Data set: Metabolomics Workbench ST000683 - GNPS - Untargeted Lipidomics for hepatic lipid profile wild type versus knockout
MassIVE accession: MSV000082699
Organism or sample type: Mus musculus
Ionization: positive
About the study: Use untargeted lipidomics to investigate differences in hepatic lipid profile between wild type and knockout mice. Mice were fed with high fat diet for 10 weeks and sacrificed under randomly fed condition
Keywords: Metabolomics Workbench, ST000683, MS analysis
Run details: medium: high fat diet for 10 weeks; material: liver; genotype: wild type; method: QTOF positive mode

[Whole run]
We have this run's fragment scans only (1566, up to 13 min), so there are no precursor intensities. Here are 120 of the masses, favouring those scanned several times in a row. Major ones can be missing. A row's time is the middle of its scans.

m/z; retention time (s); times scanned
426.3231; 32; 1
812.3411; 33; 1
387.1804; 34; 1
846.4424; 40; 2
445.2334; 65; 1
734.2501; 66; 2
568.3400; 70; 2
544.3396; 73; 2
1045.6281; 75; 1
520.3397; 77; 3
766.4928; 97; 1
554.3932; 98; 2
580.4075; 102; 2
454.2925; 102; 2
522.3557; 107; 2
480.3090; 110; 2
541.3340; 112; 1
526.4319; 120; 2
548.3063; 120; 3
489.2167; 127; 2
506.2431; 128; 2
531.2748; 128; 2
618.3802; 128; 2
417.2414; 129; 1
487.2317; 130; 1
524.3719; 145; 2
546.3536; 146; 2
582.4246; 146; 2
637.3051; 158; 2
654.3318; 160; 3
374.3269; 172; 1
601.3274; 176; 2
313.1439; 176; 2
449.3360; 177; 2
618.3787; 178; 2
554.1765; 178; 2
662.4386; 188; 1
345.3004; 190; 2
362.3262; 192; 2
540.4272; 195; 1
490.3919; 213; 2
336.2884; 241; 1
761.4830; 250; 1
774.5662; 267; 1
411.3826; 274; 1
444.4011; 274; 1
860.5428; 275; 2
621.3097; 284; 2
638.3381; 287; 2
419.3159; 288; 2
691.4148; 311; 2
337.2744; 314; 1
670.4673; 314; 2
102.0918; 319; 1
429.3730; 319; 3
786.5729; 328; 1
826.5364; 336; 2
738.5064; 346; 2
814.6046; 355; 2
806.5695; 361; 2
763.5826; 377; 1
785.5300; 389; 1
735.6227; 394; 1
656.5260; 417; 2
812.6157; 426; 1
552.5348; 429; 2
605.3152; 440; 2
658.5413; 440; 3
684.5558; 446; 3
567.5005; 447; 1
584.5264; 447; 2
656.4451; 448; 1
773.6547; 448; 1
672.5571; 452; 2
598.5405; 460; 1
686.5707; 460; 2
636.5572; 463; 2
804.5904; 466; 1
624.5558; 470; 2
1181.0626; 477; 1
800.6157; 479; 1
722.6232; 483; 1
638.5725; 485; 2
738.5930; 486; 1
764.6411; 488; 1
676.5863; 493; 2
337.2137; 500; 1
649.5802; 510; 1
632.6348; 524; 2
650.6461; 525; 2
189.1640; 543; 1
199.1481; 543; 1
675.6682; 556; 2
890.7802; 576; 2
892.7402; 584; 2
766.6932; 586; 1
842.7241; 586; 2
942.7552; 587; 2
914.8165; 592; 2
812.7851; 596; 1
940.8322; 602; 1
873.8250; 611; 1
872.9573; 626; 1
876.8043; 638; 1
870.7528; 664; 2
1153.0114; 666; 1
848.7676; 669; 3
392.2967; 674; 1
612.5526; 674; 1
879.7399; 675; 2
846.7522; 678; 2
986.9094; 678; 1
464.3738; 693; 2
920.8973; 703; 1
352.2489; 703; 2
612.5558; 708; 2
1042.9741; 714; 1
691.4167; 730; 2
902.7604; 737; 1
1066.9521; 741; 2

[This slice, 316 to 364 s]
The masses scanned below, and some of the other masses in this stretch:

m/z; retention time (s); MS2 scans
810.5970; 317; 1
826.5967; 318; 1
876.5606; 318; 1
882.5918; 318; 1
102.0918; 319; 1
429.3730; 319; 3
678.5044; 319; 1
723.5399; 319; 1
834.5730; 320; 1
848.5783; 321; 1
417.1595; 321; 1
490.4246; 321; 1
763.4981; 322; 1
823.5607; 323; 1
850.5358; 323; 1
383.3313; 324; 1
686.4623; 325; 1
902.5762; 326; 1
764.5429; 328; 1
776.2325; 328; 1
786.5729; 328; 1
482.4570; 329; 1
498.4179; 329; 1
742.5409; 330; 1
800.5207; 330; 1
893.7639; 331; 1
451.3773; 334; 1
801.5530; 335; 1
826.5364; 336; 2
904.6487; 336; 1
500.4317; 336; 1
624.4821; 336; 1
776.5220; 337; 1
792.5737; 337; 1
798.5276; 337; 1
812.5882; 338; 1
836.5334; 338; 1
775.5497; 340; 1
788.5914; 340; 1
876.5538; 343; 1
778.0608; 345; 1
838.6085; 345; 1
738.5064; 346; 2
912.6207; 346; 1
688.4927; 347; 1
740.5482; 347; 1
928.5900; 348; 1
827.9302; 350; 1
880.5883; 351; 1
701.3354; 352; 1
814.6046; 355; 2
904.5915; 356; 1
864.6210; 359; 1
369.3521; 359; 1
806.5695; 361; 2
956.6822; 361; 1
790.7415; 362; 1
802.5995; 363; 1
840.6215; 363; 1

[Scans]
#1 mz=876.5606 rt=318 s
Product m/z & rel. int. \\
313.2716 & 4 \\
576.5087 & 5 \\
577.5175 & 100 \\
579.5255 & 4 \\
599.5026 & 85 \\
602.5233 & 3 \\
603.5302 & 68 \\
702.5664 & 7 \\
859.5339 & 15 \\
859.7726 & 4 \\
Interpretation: [M+NH4]+ of PI 36:4, C45H79O13P (rule-based lipid annotation). Sum composition; the individual chains are not resolved.

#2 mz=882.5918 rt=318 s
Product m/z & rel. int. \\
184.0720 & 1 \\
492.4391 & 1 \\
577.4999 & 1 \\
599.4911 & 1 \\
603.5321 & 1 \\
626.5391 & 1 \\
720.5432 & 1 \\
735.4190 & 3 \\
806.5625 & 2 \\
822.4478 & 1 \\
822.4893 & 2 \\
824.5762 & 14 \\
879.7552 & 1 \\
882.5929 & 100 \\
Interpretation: Ion formula probably C46H85NNaO13+. Another ion of the same compound would help confirm this.

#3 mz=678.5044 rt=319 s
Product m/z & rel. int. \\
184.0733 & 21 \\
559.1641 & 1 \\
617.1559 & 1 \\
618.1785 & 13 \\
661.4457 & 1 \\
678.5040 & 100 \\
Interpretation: Fragments are those of a phosphatidylcholine. Mass fits PC 28:0, C36H72NO8P, as [M+H]+.

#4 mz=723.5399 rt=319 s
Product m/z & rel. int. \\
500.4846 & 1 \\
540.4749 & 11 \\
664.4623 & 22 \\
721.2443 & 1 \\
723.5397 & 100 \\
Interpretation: Likely formula C39H77N2O6P ([M+Na]+, ion C39H77N2NaO6P+). (p = 0.97) Likely class: Sphingolipids.

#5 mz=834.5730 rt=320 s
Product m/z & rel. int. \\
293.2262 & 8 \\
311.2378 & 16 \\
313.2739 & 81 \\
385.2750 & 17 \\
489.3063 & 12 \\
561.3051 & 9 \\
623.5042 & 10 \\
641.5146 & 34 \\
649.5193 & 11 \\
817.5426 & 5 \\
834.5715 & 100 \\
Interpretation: Ion formula probably C48H76N5O7+. Another ion of the same compound would help confirm this. (p = 0.60)

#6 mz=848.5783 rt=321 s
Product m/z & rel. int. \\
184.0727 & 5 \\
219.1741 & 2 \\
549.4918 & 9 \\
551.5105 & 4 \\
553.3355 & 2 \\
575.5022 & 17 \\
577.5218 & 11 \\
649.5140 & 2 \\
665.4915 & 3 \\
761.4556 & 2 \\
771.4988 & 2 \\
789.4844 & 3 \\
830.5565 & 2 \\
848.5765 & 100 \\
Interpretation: Tentatively the lipid PC 38:4;O (C46H84NO9P, [M+Na]+). Another ion of the same compound would help confirm this. (p = 0.69)

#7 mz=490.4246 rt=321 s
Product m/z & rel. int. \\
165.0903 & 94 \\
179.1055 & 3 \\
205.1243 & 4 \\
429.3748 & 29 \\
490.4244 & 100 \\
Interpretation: The ion is C31H56NO3+. (p = 0.96)

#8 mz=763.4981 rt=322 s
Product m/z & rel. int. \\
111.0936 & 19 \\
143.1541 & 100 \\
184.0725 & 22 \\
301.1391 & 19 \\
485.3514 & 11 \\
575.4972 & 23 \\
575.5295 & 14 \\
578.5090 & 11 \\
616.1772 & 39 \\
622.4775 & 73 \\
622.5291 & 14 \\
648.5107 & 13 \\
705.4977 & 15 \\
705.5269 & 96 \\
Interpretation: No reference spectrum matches. No confident formula. Losses from the precursor: C2H8NO4P to 622.4775. By mass alone: 143.1541 C8H19N2+.

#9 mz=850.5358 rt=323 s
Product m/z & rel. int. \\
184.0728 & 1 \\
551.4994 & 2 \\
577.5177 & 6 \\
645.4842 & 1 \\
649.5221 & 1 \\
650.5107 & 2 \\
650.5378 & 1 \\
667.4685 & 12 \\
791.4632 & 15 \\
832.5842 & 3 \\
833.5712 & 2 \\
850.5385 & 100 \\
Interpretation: Likely formula C48H78NO8P ([M+Na]+, ion C48H78NNaO8P+). (p = 0.84)

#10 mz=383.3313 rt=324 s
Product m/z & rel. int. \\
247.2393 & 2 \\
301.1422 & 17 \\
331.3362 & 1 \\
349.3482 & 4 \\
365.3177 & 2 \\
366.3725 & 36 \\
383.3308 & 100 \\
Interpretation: Ion formula probably C27H43O+. This spectrum alone may not be enough to confirm it.

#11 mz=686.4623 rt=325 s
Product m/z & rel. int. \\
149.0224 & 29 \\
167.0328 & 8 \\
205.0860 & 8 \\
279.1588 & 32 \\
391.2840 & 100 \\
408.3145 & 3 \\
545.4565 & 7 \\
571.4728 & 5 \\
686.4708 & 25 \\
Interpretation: Ion formula probably C40H64NO8+. Another ion of the same compound would help confirm this. (p = 0.64)

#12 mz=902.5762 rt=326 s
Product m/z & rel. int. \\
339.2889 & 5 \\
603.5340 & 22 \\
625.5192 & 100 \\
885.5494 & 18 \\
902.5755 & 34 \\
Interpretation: Lipid: PI 38:5 (C47H81O13P, [M+NH4]+). Only the total of carbons and double bonds is known.

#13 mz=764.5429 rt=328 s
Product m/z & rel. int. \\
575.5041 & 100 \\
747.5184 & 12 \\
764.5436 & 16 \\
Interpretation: Likely formula C40H75O10P ([M+NH4]+, ion C40H79NO10P+). (p = 0.98)

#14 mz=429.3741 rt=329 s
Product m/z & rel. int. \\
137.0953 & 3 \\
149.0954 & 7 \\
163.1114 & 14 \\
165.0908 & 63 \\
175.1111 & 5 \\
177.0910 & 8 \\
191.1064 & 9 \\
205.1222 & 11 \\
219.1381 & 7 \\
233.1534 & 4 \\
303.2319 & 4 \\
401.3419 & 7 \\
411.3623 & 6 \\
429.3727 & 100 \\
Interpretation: The ion is C29H49O2+. (p = 0.99)

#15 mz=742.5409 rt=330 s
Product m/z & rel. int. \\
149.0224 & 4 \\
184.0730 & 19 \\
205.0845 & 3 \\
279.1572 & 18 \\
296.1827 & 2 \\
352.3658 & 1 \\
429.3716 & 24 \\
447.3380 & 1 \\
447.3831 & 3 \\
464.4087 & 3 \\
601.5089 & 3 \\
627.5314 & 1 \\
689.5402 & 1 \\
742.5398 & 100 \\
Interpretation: Ion formula probably C41H77NO8P+. This scan alone may not settle the call. (p = 0.71)

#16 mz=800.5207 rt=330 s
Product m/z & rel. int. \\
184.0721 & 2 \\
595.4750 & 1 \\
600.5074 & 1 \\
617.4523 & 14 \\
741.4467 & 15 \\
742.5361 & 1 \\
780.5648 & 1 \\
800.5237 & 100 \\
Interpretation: Tentatively the lipid PC 36:6 (C44H76NO8P, [M+Na]+). (p = 0.60)

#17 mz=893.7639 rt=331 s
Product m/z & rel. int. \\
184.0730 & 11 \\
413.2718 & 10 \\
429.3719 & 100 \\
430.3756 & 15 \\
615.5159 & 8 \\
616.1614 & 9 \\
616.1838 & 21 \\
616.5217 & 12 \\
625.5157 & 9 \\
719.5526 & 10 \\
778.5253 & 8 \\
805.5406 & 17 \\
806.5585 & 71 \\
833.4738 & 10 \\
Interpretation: Ion formula probably C58H101O6+. Another ion of the same compound would help confirm this.

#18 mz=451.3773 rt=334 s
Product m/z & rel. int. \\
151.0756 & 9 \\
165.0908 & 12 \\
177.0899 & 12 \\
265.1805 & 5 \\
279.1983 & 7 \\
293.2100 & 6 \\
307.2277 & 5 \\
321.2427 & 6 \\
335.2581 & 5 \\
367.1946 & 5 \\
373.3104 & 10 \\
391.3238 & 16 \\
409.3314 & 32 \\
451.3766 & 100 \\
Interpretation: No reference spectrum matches. No confident formula. Losses from the precursor: C3H6 to 409.3314.

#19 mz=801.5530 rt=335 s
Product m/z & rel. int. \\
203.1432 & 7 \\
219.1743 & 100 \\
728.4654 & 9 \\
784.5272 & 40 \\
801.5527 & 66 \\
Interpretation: Tentatively Irganox 3114, CC(C)(C)c1cc(Cn2c(=O)n(Cc3cc(C(C)(C)C)c(O)c(C(C)(C)C)c3)c(=O)n(Cc3cc(C(C)(C)C)c(O)c(C(C)(C)C)c3)c2=O)cc(C(C)(C)C)c1O (C48H69N3O6, [M+NH4]+). (p = 0.66).
Chance of each structure for C48H69N3O6 [M+NH4]+:
  Irganox 3114, CC(C)(C)c1cc(Cn2c(=O)n(Cc3cc(C(C)(C)C)c(O)c(C(C)(C)C)c3)c(=O)n(Cc3cc(C(C)(C)C)c(O)c(C(C)(C)C)c3)c2=O)cc(C(C)(C)C)c1O (0.66)
  none of these (0.34)

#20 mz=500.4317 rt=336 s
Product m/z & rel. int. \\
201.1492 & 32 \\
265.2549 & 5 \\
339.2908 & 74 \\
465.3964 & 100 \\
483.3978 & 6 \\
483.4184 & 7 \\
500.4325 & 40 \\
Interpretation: [M+NH4]+ of DG 8:0_18:1, C29H54O5 (rule-based lipid annotation).

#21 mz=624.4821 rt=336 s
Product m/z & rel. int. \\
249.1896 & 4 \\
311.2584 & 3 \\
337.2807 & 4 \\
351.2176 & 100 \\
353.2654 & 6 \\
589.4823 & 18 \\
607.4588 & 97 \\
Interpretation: Ion formula probably C36H66NO7+. (p = 0.62)

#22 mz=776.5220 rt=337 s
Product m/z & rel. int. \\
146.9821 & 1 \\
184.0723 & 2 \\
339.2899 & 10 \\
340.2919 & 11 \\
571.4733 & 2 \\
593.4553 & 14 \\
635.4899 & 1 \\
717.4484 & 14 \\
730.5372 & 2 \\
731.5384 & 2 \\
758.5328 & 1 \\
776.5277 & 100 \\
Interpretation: Probably PC 36:7, C44H74NO8P, as [M+H]+. (p = 0.81)

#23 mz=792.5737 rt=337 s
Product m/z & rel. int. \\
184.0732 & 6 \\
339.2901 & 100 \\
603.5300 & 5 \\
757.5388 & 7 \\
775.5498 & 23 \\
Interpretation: Likely formula C42H79O10P ([M+NH4]+, ion C42H83NO10P+). (p = 0.97) Likely class: Glycerophospholipids.

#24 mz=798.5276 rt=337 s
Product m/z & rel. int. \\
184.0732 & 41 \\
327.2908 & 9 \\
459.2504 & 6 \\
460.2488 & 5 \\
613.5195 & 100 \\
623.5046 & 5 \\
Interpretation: Fragments are those of a phosphatidylserine. Mass fits PS 37:4, C43H76NO10P, as [M+H]+.

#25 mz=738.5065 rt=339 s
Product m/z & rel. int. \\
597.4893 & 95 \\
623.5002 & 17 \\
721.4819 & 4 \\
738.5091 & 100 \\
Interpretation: [M+H]+ of PE 36:5, C41H72NO8P (rule-based lipid annotation).

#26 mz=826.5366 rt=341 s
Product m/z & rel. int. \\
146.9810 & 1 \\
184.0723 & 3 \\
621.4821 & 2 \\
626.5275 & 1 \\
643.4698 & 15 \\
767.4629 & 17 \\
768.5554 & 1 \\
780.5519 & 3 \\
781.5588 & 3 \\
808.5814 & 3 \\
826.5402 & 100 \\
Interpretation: Likely formula C46H78NO8P ([M+Na]+, ion C46H78NNaO8P+). (p = 0.98)

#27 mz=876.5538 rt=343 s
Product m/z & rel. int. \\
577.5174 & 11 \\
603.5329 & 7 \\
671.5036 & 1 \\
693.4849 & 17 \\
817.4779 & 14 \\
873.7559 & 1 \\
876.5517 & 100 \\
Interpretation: Likely formula C50H80NO8P ([M+Na]+, ion C50H80NNaO8P+). (p = 0.87) Likely class: Glycerophospholipids.

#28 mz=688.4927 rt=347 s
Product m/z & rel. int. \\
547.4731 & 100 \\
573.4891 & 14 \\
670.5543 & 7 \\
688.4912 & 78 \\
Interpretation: Lipid: PE 32:2 (C37H70NO8P, [M+H]+). Sum composition; the individual chains are not resolved.

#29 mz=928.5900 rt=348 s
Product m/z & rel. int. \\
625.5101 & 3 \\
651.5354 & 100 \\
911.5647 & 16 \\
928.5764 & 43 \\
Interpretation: Level 3: PI 40:6 | C49H83O13P | [M+NH4]+.

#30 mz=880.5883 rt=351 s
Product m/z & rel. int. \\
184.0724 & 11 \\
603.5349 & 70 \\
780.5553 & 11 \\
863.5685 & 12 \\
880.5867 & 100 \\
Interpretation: Fragments are those of a phosphatidylinositol. Mass fits PI 36:2, C45H83O13P, as [M+NH4]+. Only the total of carbons and double bonds is known.

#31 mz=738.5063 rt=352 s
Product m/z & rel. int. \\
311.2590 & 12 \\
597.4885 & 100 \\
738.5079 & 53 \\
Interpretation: The ion is C41H73NO8P+. (p = 0.99)

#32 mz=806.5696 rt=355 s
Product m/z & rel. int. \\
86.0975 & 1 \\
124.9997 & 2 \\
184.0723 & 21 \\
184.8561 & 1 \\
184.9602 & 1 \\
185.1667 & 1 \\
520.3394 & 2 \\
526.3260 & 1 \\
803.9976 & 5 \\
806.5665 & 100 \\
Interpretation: [M+H]+ of PC 38:6, C46H80NO8P (rule-based lipid annotation).

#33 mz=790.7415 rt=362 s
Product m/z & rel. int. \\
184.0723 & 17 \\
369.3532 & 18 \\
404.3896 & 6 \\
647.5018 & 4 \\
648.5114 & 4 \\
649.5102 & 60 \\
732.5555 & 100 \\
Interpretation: Ion formula probably C54H96NO2+. Some main peaks are unassigned, so the spectrum may be mixed.

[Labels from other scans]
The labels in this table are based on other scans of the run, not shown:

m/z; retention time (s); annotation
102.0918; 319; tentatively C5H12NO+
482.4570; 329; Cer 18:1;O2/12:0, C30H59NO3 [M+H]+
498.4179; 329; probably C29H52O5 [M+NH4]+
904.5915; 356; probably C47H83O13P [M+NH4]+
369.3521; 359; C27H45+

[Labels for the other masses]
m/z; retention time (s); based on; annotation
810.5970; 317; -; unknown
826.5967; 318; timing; probably [M+H]+ of the molecule that gives 848.5783 (tentatively PC 38:4;O)
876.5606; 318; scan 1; PI 36:4, C45H79O13P [M+NH4]+
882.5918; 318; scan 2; tentatively C46H85NNaO13+
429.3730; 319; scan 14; C29H49O2+
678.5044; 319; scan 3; PC 28:0, C36H72NO8P [M+H]+
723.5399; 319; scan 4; probably C39H77N2O6P [M+Na]+
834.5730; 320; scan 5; tentatively C48H76N5O7+
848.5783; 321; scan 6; tentatively PC 38:4;O, C46H84NO9P [M+Na]+
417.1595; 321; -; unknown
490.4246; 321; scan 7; C31H56NO3+
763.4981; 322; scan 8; unknown
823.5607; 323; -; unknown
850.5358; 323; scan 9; probably C48H78NO8P [M+Na]+
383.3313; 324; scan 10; tentatively C27H43O+
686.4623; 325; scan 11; tentatively C40H64NO8+
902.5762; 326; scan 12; PI 38:5, C47H81O13P [M+NH4]+
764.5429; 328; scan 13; probably C40H75O10P [M+NH4]+
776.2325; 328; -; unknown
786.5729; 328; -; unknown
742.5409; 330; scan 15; tentatively C41H77NO8P+
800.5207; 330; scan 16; tentatively PC 36:6, C44H76NO8P [M+Na]+
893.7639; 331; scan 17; tentatively C58H101O6+
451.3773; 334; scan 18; unknown
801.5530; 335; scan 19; tentatively Irganox 3114, C48H69N3O6 [M+NH4]+, usually a lab contaminant
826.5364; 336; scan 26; probably C46H78NO8P [M+Na]+
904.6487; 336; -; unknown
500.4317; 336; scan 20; DG 8:0_18:1, C29H54O5 [M+NH4]+
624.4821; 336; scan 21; tentatively C36H66NO7+
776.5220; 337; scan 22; likely PC 36:7, C44H74NO8P [M+H]+
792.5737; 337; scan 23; probably C42H79O10P [M+NH4]+
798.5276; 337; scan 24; PS 37:4, C43H76NO10P [M+H]+
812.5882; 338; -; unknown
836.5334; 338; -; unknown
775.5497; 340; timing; probably [M+H]+ of the molecule that gives 792.5737 (C42H79O10P)
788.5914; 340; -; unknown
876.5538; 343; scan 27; probably C50H80NO8P [M+Na]+
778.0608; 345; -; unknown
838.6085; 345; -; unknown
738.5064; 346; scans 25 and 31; PE 36:5, C41H72NO8P [M+H]+
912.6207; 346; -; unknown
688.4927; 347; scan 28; PE 32:2, C37H70NO8P [M+H]+
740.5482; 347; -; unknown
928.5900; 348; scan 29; PI 40:6, C49H83O13P [M+NH4]+
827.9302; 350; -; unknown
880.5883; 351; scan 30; PI 36:2, C45H83O13P [M+NH4]+
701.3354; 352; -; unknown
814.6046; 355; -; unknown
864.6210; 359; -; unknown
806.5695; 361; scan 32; PC 38:6, C46H80NO8P [M+H]+
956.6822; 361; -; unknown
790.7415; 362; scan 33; tentatively C54H96NO2+ (the spectrum may be mixed)
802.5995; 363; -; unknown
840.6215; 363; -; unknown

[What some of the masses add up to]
- At 321 s, 2 masses probably come from one molecule, tentatively PC 38:4;O (C46H84NO9P): 848.5783 [M+Na]+ and 826.5967 [M+H]+.
- At 337 s, 2 masses probably come from one molecule, C42H79O10P: 792.5737 [M+NH4]+ and 775.5497 [M+H]+.